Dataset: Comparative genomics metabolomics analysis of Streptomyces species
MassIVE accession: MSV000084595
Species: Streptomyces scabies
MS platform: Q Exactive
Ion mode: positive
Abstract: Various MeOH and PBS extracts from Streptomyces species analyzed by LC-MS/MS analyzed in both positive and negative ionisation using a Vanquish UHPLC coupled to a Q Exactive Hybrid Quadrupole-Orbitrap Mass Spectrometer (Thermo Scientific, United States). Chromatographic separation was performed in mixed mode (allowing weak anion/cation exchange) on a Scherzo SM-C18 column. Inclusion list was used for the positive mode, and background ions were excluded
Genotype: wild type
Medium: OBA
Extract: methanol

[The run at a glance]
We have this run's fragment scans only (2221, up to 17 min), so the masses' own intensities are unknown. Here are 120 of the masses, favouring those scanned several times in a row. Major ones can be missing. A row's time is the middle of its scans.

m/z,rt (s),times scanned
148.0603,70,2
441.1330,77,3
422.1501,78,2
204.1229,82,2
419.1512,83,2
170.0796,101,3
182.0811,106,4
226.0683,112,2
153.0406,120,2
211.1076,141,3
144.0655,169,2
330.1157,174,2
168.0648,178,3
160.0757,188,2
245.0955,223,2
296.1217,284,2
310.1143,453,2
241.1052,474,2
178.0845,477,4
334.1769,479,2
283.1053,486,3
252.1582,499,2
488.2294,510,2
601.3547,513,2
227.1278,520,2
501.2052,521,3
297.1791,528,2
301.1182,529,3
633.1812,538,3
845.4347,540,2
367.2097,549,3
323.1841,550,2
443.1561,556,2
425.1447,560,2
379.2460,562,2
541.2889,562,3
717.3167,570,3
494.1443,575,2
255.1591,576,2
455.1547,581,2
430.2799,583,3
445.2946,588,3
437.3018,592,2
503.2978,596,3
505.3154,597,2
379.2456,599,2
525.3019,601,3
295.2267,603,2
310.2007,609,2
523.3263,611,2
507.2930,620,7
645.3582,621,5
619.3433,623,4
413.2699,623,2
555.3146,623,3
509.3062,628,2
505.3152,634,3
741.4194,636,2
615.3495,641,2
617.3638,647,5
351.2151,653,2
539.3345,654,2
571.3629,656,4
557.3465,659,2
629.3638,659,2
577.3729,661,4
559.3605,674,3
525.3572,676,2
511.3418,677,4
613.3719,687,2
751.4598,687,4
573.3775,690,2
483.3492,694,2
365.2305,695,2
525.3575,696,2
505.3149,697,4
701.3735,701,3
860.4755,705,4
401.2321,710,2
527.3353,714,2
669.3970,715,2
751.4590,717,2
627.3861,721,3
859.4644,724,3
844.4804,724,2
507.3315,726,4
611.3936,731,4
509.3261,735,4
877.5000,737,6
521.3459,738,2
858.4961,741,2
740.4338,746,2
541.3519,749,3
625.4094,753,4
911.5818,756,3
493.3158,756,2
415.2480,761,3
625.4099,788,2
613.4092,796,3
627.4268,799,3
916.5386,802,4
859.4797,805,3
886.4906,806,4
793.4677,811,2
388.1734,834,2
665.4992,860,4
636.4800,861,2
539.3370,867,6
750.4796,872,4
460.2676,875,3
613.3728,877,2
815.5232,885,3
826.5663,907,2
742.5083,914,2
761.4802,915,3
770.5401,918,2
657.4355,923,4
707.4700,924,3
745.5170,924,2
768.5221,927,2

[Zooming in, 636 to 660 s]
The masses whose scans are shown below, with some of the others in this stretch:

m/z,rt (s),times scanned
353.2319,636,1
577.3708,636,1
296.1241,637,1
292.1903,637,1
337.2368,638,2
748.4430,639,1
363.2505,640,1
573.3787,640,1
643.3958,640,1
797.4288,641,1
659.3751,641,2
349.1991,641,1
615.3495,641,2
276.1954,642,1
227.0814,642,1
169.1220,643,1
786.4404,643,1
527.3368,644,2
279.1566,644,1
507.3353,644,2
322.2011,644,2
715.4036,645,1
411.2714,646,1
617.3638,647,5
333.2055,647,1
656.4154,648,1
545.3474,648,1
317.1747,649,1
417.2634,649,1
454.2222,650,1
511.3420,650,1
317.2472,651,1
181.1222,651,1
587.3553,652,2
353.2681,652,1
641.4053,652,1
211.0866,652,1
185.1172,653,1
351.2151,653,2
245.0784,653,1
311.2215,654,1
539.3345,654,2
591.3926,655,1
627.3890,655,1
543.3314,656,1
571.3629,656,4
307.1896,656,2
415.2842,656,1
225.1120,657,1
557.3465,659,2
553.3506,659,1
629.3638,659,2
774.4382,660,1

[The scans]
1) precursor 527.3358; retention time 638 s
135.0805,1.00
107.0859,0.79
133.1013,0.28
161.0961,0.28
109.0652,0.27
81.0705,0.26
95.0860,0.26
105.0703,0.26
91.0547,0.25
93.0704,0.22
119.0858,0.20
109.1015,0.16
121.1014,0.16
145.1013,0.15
Ion formula probably C32H47O6+. Confidence 0.82.
Assigned peaks: 161.0961: C11H13O+ | 145.1013: C11H13+ | 135.0805: C9H11O+ | 133.1013: C10H13+ | 121.1014: C9H13+ | 119.0858: C9H11+ | 109.1015: C8H13+ | 109.0652: C7H9O+ | 107.0859: C8H11+ | 105.0703: C8H9+ | 95.0860: C7H11+ | 93.0704: C7H9+ | 91.0547: C7H7+ | 81.0705: C6H9+

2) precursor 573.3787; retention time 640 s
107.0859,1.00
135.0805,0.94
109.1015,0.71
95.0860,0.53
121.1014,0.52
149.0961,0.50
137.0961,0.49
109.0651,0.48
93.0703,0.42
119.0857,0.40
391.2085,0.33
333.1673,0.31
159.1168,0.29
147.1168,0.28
Level 3: related to the [M+H-H2O]+ ion of alisol A 24-acetate, CC(=O)OC(C(O)CC(C)C1=C2CC(O)C3C4(C)CCC(=O)C(C)(C)C4CCC3(C)C2(C)CC1)C(C)(C)O, with +C2H2O2 (+58.0055 Da). That gives C34H53O7+. Treat the relationship as a lead only.
Assigned peaks: 159.1168: C12H15+ | 149.0961: C10H13O+ | 147.1168: C11H15+ | 137.0961: C9H13O+ | 135.0805: C9H11O+ | 121.1014: C9H13+ | 119.0857: C9H11+ | 109.1015: C8H13+ | 109.0651: C7H9O+ | 107.0859: C8H11+ | 95.0860: C7H11+ | 93.0703: C7H9+

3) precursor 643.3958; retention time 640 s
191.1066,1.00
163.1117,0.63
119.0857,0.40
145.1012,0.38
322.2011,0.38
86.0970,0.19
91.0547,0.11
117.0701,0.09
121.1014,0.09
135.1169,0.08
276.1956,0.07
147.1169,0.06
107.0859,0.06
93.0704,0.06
Ion formula C36H55N2O8+; adduct and structure open. Confidence 0.97.
Assigned peaks: 322.2011: C18H28NO4+ | 276.1956: C17H26NO2+ | 191.1066: C12H15O2+ | 163.1117: C11H15O+ | 147.1169: C11H15+ | 145.1012: C11H13+ | 135.1169: C10H15+ | 121.1014: C9H13+ | 119.0857: C9H11+ | 117.0701: C9H9+ | 107.0859: C8H11+ | 93.0704: C7H9+ | 91.0547: C7H7+ | 86.0970: C5H12N+
Candidates for C18H27NO4 [2M+H]+, with the chance of each: CFA-L-isoleucine, CCC1C=C(C(=O)NC(C(=O)O)C(C)CC)C2CCC(=O)C2C1: 0.18 | other: 0.82

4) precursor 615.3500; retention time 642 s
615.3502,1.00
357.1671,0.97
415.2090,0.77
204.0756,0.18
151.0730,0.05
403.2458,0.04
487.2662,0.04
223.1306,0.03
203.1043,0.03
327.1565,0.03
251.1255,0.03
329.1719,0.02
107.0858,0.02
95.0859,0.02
Likely formula C33H52O9 ([M+Na]+, ion C33H52NaO9+). Confidence 0.78.
Assigned peaks: 615.3502: precursor | 415.2090: C22H32NaO6+ | 403.2458: C22H36NaO5+ | 357.1671: C19H26NaO5+ | 204.0756: C10H13NaO3+• | 151.0730: C7H12NaO2+

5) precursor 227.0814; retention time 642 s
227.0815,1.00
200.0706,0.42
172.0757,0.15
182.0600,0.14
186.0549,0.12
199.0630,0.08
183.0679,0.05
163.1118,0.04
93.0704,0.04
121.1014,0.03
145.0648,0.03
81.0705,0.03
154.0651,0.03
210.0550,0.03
Likely formula C13H10N2O2 ([M+H]+, ion C13H11N2O2+). Confidence 0.90.
Assigned peaks: 227.0815: precursor | 210.0550: C13H8NO2+ loss of NH3 | 200.0706: C12H10NO2+ loss of HCN | 199.0630: C12H9NO2+• | 186.0549: C11H8NO2+ loss of C2H3N | 183.0679: C12H9NO+• | 182.0600: C12H8NO+ loss of CH3NO | 172.0757: C11H10NO+ loss of C2HNO | 154.0651: C11H8N+ loss of C2H3NO2 | 145.0648: C10H9O+ loss of C3H2N2O

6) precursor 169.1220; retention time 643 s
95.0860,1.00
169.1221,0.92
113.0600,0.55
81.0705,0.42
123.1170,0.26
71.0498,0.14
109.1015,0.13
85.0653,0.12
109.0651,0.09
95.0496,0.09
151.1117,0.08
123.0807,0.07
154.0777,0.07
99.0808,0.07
Likely formula C10H16O2 ([M+H]+, ion C10H17O2+). Confidence 0.95.
Assigned peaks: 169.1221: precursor | 151.1117: C10H15O+ loss of H2O | 123.1170: C9H15+ loss of CH2O2 | 123.0807: C8H11O+ loss of C2H6O | 113.0600: C6H9O2+ loss of C4H8 | 109.1015: C8H13+ loss of C2H4O2 | 109.0651: C7H9O+ loss of C3H8O | 99.0808: C6H11O+ loss of C4H6O | 95.0860: C7H11+ loss of C3H6O2 | 95.0496: C6H7O+ loss of C4H10O | 85.0653: C5H9O+ loss of C5H8O | 81.0705: C6H9+ loss of C4H8O2 | 71.0498: C4H7O+ loss of C6H10O

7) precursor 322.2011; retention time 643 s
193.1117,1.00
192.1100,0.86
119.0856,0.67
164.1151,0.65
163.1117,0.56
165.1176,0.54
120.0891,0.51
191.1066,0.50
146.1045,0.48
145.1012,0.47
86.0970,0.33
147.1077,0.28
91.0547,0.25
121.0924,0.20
Ion formula C18H28NO4+; adduct and structure open. Much of the strong signal is not assigned to this ion.

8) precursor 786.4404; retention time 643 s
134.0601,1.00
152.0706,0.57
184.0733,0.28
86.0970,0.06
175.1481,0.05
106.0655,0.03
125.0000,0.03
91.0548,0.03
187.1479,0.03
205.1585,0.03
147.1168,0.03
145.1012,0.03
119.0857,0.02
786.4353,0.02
Low-mass fragments fit 152.0706 C8H10NO2+, 86.0970 C5H12N+. No formula scored well. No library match.

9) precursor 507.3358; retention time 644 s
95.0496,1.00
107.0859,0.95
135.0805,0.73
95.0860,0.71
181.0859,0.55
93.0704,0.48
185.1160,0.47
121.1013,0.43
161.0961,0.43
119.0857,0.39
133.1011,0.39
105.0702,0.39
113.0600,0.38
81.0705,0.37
Low-mass fragments fit 161.0961 C11H13O+, 135.0805 C9H11O+, 133.1011 C10H13+, 121.1013 C9H13+, 119.0857 C9H11+, 113.0600 C6H9O2+, 107.0859 C8H11+, 105.0702 C8H9+, 95.0860 C7H11+, 95.0496 C6H7O+, 93.0704 C7H9+, 81.0705 C6H9+. Tentative formulas, best first: C27H47N4O3S+, score 0.17. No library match.

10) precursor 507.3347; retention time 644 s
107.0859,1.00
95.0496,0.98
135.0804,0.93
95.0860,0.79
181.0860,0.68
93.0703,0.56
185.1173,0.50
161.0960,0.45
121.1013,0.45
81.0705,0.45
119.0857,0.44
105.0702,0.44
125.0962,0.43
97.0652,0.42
Low-mass fragments fit 161.0960 C11H13O+, 135.0804 C9H11O+, 125.0962 C8H13O+, 121.1013 C9H13+, 119.0857 C9H11+, 107.0859 C8H11+, 105.0702 C8H9+, 97.0652 C6H9O+, 95.0860 C7H11+, 95.0496 C6H7O+, 93.0703 C7H9+, 81.0705 C6H9+. Tentative formulas, best first: C26H51O7S+, score 0.29. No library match.

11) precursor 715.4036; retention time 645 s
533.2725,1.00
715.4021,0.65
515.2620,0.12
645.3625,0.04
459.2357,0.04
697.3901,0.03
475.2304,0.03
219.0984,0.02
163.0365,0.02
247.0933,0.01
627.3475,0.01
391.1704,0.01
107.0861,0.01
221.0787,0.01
Likely formula C38H60O11 ([M+Na]+, ion C38H60NaO11+). Confidence 0.96.
Assigned peaks: 715.4021: precursor | 533.2725: C27H42NaO9+ loss of C11H18O2 | 515.2620: C27H40NaO8+

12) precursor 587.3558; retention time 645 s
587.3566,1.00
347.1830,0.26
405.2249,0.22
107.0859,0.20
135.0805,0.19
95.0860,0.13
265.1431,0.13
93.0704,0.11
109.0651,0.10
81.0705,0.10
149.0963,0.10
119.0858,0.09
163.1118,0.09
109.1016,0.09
Low-mass fragments fit 163.1118 C11H15O+, 149.0963 C10H13O+, 135.0805 C9H11O+, 119.0858 C9H11+, 109.1016 C8H13+, 109.0651 C7H9O+, 107.0859 C8H11+, 95.0860 C7H11+, 93.0704 C7H9+, 81.0705 C6H9+. Tentative formulas, best first: C27H56O11P+, score 0.24; C32H52NaO8+, score 0.09. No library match.

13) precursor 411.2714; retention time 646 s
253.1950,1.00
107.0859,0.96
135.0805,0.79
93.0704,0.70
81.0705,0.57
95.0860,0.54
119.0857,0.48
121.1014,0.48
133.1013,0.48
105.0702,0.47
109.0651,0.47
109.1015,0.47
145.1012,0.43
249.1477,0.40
Low-mass fragments fit 145.1012 C11H13+, 135.0805 C9H11O+, 133.1013 C10H13+, 121.1014 C9H13+, 119.0857 C9H11+, 109.1015 C8H13+, 109.0651 C7H9O+, 107.0859 C8H11+, 105.0702 C8H9+, 95.0860 C7H11+, 93.0704 C7H9+, 81.0705 C6H9+. Tentative formulas, best first: C21H40NaO6+, score 0.16. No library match. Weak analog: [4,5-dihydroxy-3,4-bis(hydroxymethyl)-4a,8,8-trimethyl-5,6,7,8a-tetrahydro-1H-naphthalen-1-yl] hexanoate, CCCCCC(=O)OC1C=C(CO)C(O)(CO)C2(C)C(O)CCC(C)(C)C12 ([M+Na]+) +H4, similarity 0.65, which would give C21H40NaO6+.

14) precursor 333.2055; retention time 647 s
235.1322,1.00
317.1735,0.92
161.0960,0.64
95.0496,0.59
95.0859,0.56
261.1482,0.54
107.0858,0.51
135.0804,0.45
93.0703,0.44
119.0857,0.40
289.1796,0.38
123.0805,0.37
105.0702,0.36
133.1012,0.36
Likely formula C20H28O4 ([M+H]+, ion C20H29O4+). Confidence 0.82.
Assigned peaks: 289.1796: C18H25O3+ loss of C2H4O | 261.1482: C16H21O3+ loss of C4H8O | 161.0960: C11H13O+ loss of C9H16O3 | 135.0804: C9H11O+ loss of C11H18O3 | 133.1012: C10H13+ | 123.0805: C8H11O+ | 119.0857: C9H11+ | 107.0858: C8H11+ | 105.0702: C8H9+ | 95.0859: C7H11+ | 95.0496: C6H7O+ | 93.0703: C7H9+

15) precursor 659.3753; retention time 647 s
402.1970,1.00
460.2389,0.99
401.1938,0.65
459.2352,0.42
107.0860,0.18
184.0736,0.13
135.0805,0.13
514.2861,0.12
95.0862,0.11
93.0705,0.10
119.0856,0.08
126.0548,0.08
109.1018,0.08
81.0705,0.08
Low-mass fragments fit 135.0805 C9H11O+, 126.0548 C6H8NO2+, 119.0856 C9H11+, 109.1018 C8H13+, 107.0860 C8H11+, 95.0862 C7H11+. No formula scored well. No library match.

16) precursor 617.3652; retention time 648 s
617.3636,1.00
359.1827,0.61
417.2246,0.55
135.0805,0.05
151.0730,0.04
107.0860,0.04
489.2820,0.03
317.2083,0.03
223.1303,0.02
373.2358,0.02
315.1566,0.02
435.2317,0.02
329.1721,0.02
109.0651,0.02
Ion formula probably C33H54NaO9+. Confidence 0.59.
Assigned peaks: 617.3636: precursor | 489.2820: C26H42NaO7+ loss of C7H12O2 | 417.2246: C22H34NaO6+ | 359.1827: C19H28NaO5+ | 317.2083: C18H30NaO3+ | 151.0730: C7H12NaO2+ | 135.0805: C9H11O+ | 107.0860: C8H11+

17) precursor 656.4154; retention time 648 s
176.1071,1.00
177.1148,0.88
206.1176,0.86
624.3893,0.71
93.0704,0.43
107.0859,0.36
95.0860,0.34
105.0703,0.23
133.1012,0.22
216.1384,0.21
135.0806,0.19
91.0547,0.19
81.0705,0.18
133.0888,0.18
Ion formula probably C38H58NO8+. Confidence 0.63.
Assigned peaks: 624.3893: C37H54NO7+ loss of CH4O | 216.1384: C14H18NO+ | 206.1176: C12H16NO2+ | 176.1071: C11H14NO+ | 135.0806: C9H11O+ | 133.1012: C10H13+ | 107.0859: C8H11+ | 105.0703: C8H9+ | 95.0860: C7H11+ | 93.0704: C7H9+ | 91.0547: C7H7+ | 81.0705: C6H9+

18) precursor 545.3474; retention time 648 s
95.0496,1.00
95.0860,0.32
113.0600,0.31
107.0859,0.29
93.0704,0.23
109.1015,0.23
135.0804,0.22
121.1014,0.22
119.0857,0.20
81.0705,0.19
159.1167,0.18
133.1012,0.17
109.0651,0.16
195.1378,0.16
Ion formula C32H49O7+; adduct and structure open. Confidence 1.00.
Assigned peaks: 195.1378: C12H19O2+ | 159.1167: C12H15+ | 135.0804: C9H11O+ | 133.1012: C10H13+ | 121.1014: C9H13+ | 119.0857: C9H11+ | 113.0600: C6H9O2+ | 109.1015: C8H13+ | 109.0651: C7H9O+ | 107.0859: C8H11+ | 95.0860: C7H11+ | 95.0496: C6H7O+ | 93.0704: C7H9+ | 81.0705: C6H9+

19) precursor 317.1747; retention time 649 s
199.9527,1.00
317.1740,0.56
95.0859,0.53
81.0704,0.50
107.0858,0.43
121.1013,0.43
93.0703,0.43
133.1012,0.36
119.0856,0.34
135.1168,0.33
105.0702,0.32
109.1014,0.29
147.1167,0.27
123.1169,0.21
Likely formula C19H24O4 ([M+H]+, ion C19H25O4+). Confidence 0.84.
Assigned peaks: 317.1740: precursor | 147.1167: C11H15+ loss of C8H10O4 | 135.1168: C10H15+ loss of C9H10O4 | 133.1012: C10H13+ loss of C9H12O4 | 123.1169: C9H15+ loss of C10H10O4 | 121.1013: C9H13+ loss of C10H12O4 | 119.0856: C9H11+ loss of C10H14O4 | 109.1014: C8H13+ | 107.0858: C8H11+ | 105.0702: C8H9+ | 95.0859: C7H11+ | 93.0703: C7H9+ | 81.0704: C6H9+

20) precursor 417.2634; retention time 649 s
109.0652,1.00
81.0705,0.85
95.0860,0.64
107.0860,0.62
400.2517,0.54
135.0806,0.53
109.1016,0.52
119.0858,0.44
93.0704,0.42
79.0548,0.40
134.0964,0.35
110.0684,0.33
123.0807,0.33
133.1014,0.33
Ion formula C25H37O5+; adduct and structure open. Confidence 0.99.
Assigned peaks: 135.0806: C9H11O+ | 133.1014: C10H13+ | 123.0807: C8H11O+ | 119.0858: C9H11+ | 109.1016: C8H13+ | 109.0652: C7H9O+ | 107.0860: C8H11+ | 95.0860: C7H11+ | 93.0704: C7H9+ | 81.0705: C6H9+ | 79.0548: C6H7+

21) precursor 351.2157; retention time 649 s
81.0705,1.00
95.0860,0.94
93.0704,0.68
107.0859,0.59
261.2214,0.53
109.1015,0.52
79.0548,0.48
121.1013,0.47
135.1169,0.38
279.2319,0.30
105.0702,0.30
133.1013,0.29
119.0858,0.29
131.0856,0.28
Ion formula probably C18H32NaO5+. Confidence 0.58.
Assigned peaks: 135.1169: C10H15+ | 133.1013: C10H13+ | 131.0856: C10H11+ | 121.1013: C9H13+ | 119.0858: C9H11+ | 109.1015: C8H13+ | 107.0859: C8H11+ | 105.0702: C8H9+ | 95.0860: C7H11+ | 93.0704: C7H9+ | 81.0705: C6H9+ | 79.0548: C6H7+

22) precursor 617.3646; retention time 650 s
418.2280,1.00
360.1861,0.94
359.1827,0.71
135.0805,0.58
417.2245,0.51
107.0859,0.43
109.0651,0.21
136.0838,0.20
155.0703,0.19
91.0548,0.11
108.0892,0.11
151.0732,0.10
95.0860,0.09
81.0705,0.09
Low-mass fragments fit 155.0703 C8H11O3+, 135.0805 C9H11O+, 109.0651 C7H9O+, 107.0859 C8H11+, 95.0860 C7H11+, 91.0548 C7H7+, 81.0705 C6H9+. Tentative formulas, best first: C30H53N2O11+, score 0.38. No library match.

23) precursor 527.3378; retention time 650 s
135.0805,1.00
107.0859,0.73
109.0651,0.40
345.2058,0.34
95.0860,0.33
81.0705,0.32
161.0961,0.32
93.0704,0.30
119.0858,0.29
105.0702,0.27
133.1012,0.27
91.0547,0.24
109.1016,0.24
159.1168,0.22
Level 4: C32H47O6+.
Assigned peaks: 345.2058: C21H29O4+ loss of C11H18O2 | 161.0961: C11H13O+ | 159.1168: C12H15+ | 135.0805: C9H11O+ | 133.1012: C10H13+ | 119.0858: C9H11+ | 109.1016: C8H13+ | 109.0651: C7H9O+ | 107.0859: C8H11+ | 105.0702: C8H9+ | 95.0860: C7H11+ | 93.0704: C7H9+ | 91.0547: C7H7+ | 81.0705: C6H9+

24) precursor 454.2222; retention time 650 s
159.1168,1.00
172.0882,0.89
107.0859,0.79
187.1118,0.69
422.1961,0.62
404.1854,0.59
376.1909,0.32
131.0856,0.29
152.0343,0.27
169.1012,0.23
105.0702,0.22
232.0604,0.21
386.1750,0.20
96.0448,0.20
Ion formula C26H32NO6+; adduct and structure open. Confidence 0.94.
Assigned peaks: 422.1961: C25H28NO5+ loss of CH4O | 404.1854: C25H26NO4+ | 386.1750: C25H24NO3+ | 376.1909: C24H26NO3+ loss of C2H6O3 | 232.0604: C12H10NO4+ | 187.1118: C13H15O+ | 172.0882: C12H12O+• | 169.1012: C13H13+ | 159.1168: C12H15+ | 152.0343: C7H6NO3+ | 131.0856: C10H11+ | 107.0859: C8H11+ | 105.0702: C8H9+ | 96.0448: C5H6NO+

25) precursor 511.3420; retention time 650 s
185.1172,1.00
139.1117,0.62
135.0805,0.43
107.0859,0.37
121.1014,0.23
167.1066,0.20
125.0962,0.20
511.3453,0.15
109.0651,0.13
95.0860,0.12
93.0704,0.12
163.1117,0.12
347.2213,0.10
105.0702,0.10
Ion formula C32H47O5+; adduct and structure open. Confidence 1.00.
Assigned peaks: 511.3453: precursor | 347.2213: C21H31O4+ loss of C11H16O | 185.1172: C10H17O3+ | 167.1066: C10H15O2+ | 163.1117: C11H15O+ | 139.1117: C9H15O+ | 135.0805: C9H11O+ | 125.0962: C8H13O+ | 121.1014: C9H13+ | 109.0651: C7H9O+ | 107.0859: C8H11+ | 105.0702: C8H9+ | 95.0860: C7H11+ | 93.0704: C7H9+

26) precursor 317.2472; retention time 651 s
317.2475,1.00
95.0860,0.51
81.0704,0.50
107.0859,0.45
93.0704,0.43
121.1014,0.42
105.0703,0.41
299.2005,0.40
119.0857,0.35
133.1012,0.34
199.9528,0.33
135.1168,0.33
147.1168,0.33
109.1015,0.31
Ion formula C21H33O2+; adduct and structure open. Confidence 1.00.
Assigned peaks: 317.2475: precursor | 147.1168: C11H15+ loss of C10H18O2 | 135.1168: C10H15+ loss of C11H18O2 | 133.1012: C10H13+ loss of C11H20O2 | 121.1014: C9H13+ loss of C12H20O2 | 119.0857: C9H11+ loss of C12H22O2 | 109.1015: C8H13+ | 107.0859: C8H11+ | 105.0703: C8H9+ | 95.0860: C7H11+ | 93.0704: C7H9+ | 81.0704: C6H9+

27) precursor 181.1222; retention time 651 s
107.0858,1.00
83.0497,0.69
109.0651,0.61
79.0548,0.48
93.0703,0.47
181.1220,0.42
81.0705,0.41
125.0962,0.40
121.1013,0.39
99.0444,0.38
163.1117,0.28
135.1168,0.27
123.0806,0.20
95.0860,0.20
Ion formula C11H17O2+; adduct and structure open. Confidence 1.00.
Assigned peaks: 181.1220: precursor | 163.1117: C11H15O+ loss of H2O | 135.1168: C10H15+ loss of CH2O2 | 125.0962: C8H13O+ loss of C3H4O | 123.0806: C8H11O+ loss of C3H6O | 121.1013: C9H13+ loss of C2H4O2 | 109.0651: C7H9O+ loss of C4H8O | 107.0858: C8H11+ loss of C3H6O2 | 99.0444: C5H7O2+ loss of C6H10 | 95.0860: C7H11+ loss of C4H6O2 | 93.0703: C7H9+ loss of C4H8O2 | 83.0497: C5H7O+ loss of C6H10O | 81.0705: C6H9+ loss of C5H8O2 | 79.0548: C6H7+ loss of C5H10O2

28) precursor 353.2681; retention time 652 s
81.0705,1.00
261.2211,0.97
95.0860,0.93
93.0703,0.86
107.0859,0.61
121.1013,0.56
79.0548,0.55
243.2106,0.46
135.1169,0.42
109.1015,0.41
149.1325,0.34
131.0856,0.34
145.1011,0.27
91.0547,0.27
[M+H]+ of MG 18:3, C21H36O4. Confidence 0.92.
Assigned peaks: 261.2211: C18H29O+ loss of C3H8O3 | 243.2106: C18H27+ | 149.1325: C11H17+ | 145.1011: C11H13+ | 135.1169: C10H15+ | 131.0856: C10H11+ | 121.1013: C9H13+ | 109.1015: C8H13+ | 107.0859: C8H11+ | 95.0860: C7H11+ | 93.0703: C7H9+ | 91.0547: C7H7+ | 81.0705: C6H9+ | 79.0548: C6H7+

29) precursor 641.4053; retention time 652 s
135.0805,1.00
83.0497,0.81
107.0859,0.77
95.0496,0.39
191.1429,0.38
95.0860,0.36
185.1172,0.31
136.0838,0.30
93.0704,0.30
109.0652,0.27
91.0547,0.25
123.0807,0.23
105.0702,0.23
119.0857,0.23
Ion C38H57O8+; neutral C38H56O8, RDBE 11; structure open.
Assigned peaks: 191.1429: C13H19O+ | 185.1172: C10H17O3+ | 135.0805: C9H11O+ | 123.0807: C8H11O+ | 119.0857: C9H11+ | 109.0652: C7H9O+ | 107.0859: C8H11+ | 105.0702: C8H9+ | 95.0860: C7H11+ | 95.0496: C6H7O+ | 93.0704: C7H9+ | 91.0547: C7H7+ | 83.0497: C5H7O+

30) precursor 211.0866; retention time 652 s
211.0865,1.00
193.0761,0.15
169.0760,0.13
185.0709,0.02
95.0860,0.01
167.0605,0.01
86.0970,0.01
[M+H]+ of C13H10N2O, probably 1-acetyl beta carboline, CC(=O)c1nccc2c1[nH]c1ccccc12. Confidence 0.74.
Assigned peaks: 211.0865: precursor | 193.0761: C13H9N2+ loss of H2O | 185.0709: C11H9N2O+ loss of C2H2 | 169.0760: C11H9N2+ loss of C2H2O | 167.0605: C11H7N2+ loss of C2H4O
Candidates for C13H10N2O [M+H]+, with the chance of each: 1-acetyl beta carboline, CC(=O)c1nccc2c1[nH]c1ccccc12: 0.74 | 1-(9H-pyrido[3,4-b]indol-4-yl)ethanone, CC(=O)c1cncc2[nH]c3ccccc3c12: 0.05 | other: 0.21

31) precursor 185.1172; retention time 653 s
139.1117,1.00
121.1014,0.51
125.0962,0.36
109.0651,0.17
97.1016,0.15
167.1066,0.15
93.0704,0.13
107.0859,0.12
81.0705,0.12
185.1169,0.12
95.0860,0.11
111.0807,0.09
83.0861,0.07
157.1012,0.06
Ion formula C10H17O3+; adduct and structure open. Confidence 1.00.
Assigned peaks: 185.1169: precursor | 167.1066: C10H15O2+ loss of H2O | 139.1117: C9H15O+ loss of CH2O2 | 125.0962: C8H13O+ loss of C2H4O2 | 121.1014: C9H13+ loss of CH2O2 + H2O | 111.0807: C7H11O+ loss of C3H6O2 | 109.0651: C7H9O+ loss of C3H8O2 | 107.0859: C8H11+ loss of C2H6O3 | 97.1016: C7H13+ loss of C3H4O3 | 95.0860: C7H11+ loss of C3H6O3 | 93.0704: C7H9+ loss of C3H8O3 | 83.0861: C6H11+ loss of C4H6O3 | 81.0705: C6H9+ loss of C4H8O3

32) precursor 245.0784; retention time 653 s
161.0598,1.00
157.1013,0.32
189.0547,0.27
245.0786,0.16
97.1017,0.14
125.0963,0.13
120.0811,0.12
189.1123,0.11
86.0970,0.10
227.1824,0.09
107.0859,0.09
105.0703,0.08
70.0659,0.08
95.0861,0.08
Low-mass fragments fit 125.0963 C8H13O+, 107.0859 C8H11+, 105.0703 C8H9+, 95.0861 C7H11+, 86.0970 C5H12N+. Tentative formulas, best first: C12H14NaO4+, score 0.09. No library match.

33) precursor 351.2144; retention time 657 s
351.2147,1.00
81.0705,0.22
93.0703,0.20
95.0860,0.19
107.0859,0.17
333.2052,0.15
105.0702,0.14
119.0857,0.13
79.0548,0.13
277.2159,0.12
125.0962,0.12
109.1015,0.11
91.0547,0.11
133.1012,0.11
Ion formula probably C18H32NaO5+. Confidence 0.58.
Assigned peaks: 351.2147: precursor | 333.2052: C18H30NaO4+ loss of H2O | 277.2159: C18H29O2+ | 133.1012: C10H13+ | 125.0962: C8H13O+ | 119.0857: C9H11+ | 109.1015: C8H13+ | 107.0859: C8H11+ | 105.0702: C8H9+ | 95.0860: C7H11+ | 93.0703: C7H9+ | 91.0547: C7H7+ | 81.0705: C6H9+ | 79.0548: C6H7+

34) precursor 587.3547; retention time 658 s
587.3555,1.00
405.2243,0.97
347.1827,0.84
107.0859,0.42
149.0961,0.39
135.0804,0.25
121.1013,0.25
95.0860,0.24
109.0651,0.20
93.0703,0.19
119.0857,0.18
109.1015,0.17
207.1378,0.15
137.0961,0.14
Low-mass fragments fit 149.0961 C10H13O+, 137.0961 C9H13O+, 135.0804 C9H11O+, 121.1013 C9H13+, 119.0857 C9H11+, 109.1015 C8H13+, 109.0651 C7H9O+, 107.0859 C8H11+, 95.0860 C7H11+, 93.0703 C7H9+. Tentative formulas, best first: C27H56O11P+, score 0.23; C38H51O3S+, score 0.14; C32H52NaO8+, score 0.10. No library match.

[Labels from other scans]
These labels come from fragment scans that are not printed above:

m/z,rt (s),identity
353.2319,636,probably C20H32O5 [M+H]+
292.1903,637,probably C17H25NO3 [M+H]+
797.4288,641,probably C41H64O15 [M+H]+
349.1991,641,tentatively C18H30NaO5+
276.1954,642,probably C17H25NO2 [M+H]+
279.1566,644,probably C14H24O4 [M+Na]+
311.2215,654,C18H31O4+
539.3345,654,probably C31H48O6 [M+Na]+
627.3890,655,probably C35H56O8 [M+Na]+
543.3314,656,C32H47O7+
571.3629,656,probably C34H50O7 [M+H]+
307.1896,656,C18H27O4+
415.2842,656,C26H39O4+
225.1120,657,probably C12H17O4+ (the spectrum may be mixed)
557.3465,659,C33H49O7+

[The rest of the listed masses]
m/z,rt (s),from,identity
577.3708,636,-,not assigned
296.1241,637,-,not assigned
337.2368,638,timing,probably [2M+H]+ of the molecule that gives 169.1220 (C10H16O2)
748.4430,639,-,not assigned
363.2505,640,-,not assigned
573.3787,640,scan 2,C34H53O7+
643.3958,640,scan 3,C36H55N2O8+
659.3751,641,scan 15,not assigned
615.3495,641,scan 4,probably C33H52O9 [M+Na]+
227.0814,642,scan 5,probably C13H10N2O2 [M+H]+
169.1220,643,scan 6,probably C10H16O2 [M+H]+
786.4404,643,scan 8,not assigned
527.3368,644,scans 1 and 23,tentatively C32H47O6+
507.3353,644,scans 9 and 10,not assigned
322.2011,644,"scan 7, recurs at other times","probably C18H28NO4+ (the spectrum may be mixed) (perhaps background, or a peak's tail)"
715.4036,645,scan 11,probably C38H60O11 [M+Na]+
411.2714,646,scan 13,not assigned
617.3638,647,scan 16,tentatively C33H54NaO9+
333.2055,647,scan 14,probably C20H28O4 [M+H]+
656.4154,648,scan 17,tentatively C38H58NO8+
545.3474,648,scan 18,C32H49O7+
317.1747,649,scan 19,probably C19H24O4 [M+H]+
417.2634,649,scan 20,C25H37O5+
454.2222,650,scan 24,C26H32NO6+
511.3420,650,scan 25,C32H47O5+
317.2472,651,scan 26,C21H33O2+
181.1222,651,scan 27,C11H17O2+
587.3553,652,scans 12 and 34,not assigned
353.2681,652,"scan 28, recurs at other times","MG 18:3, C21H36O4 [M+H]+ (perhaps background, or a peak's tail)"
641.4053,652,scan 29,C38H57O8+
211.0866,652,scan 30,"likely 1-acetyl beta carboline, C13H10N2O [M+H]+"
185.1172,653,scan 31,C10H17O3+
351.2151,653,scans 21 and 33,tentatively C18H32NaO5+
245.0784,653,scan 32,not assigned
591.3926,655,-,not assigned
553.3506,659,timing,probably [M+H-H2O]+ of the molecule that gives 571.3629 (C34H50O7)
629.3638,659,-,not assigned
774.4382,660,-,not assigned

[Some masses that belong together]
- At 643 s, 2 masses probably come from one molecule, C10H16O2: 169.1220 [M+H]+ and 337.2368 [2M+H]+.
- At 656 s, 2 masses probably come from one molecule, C34H50O7: 571.3629 [M+H]+ and 553.3506 [M+H-H2O]+.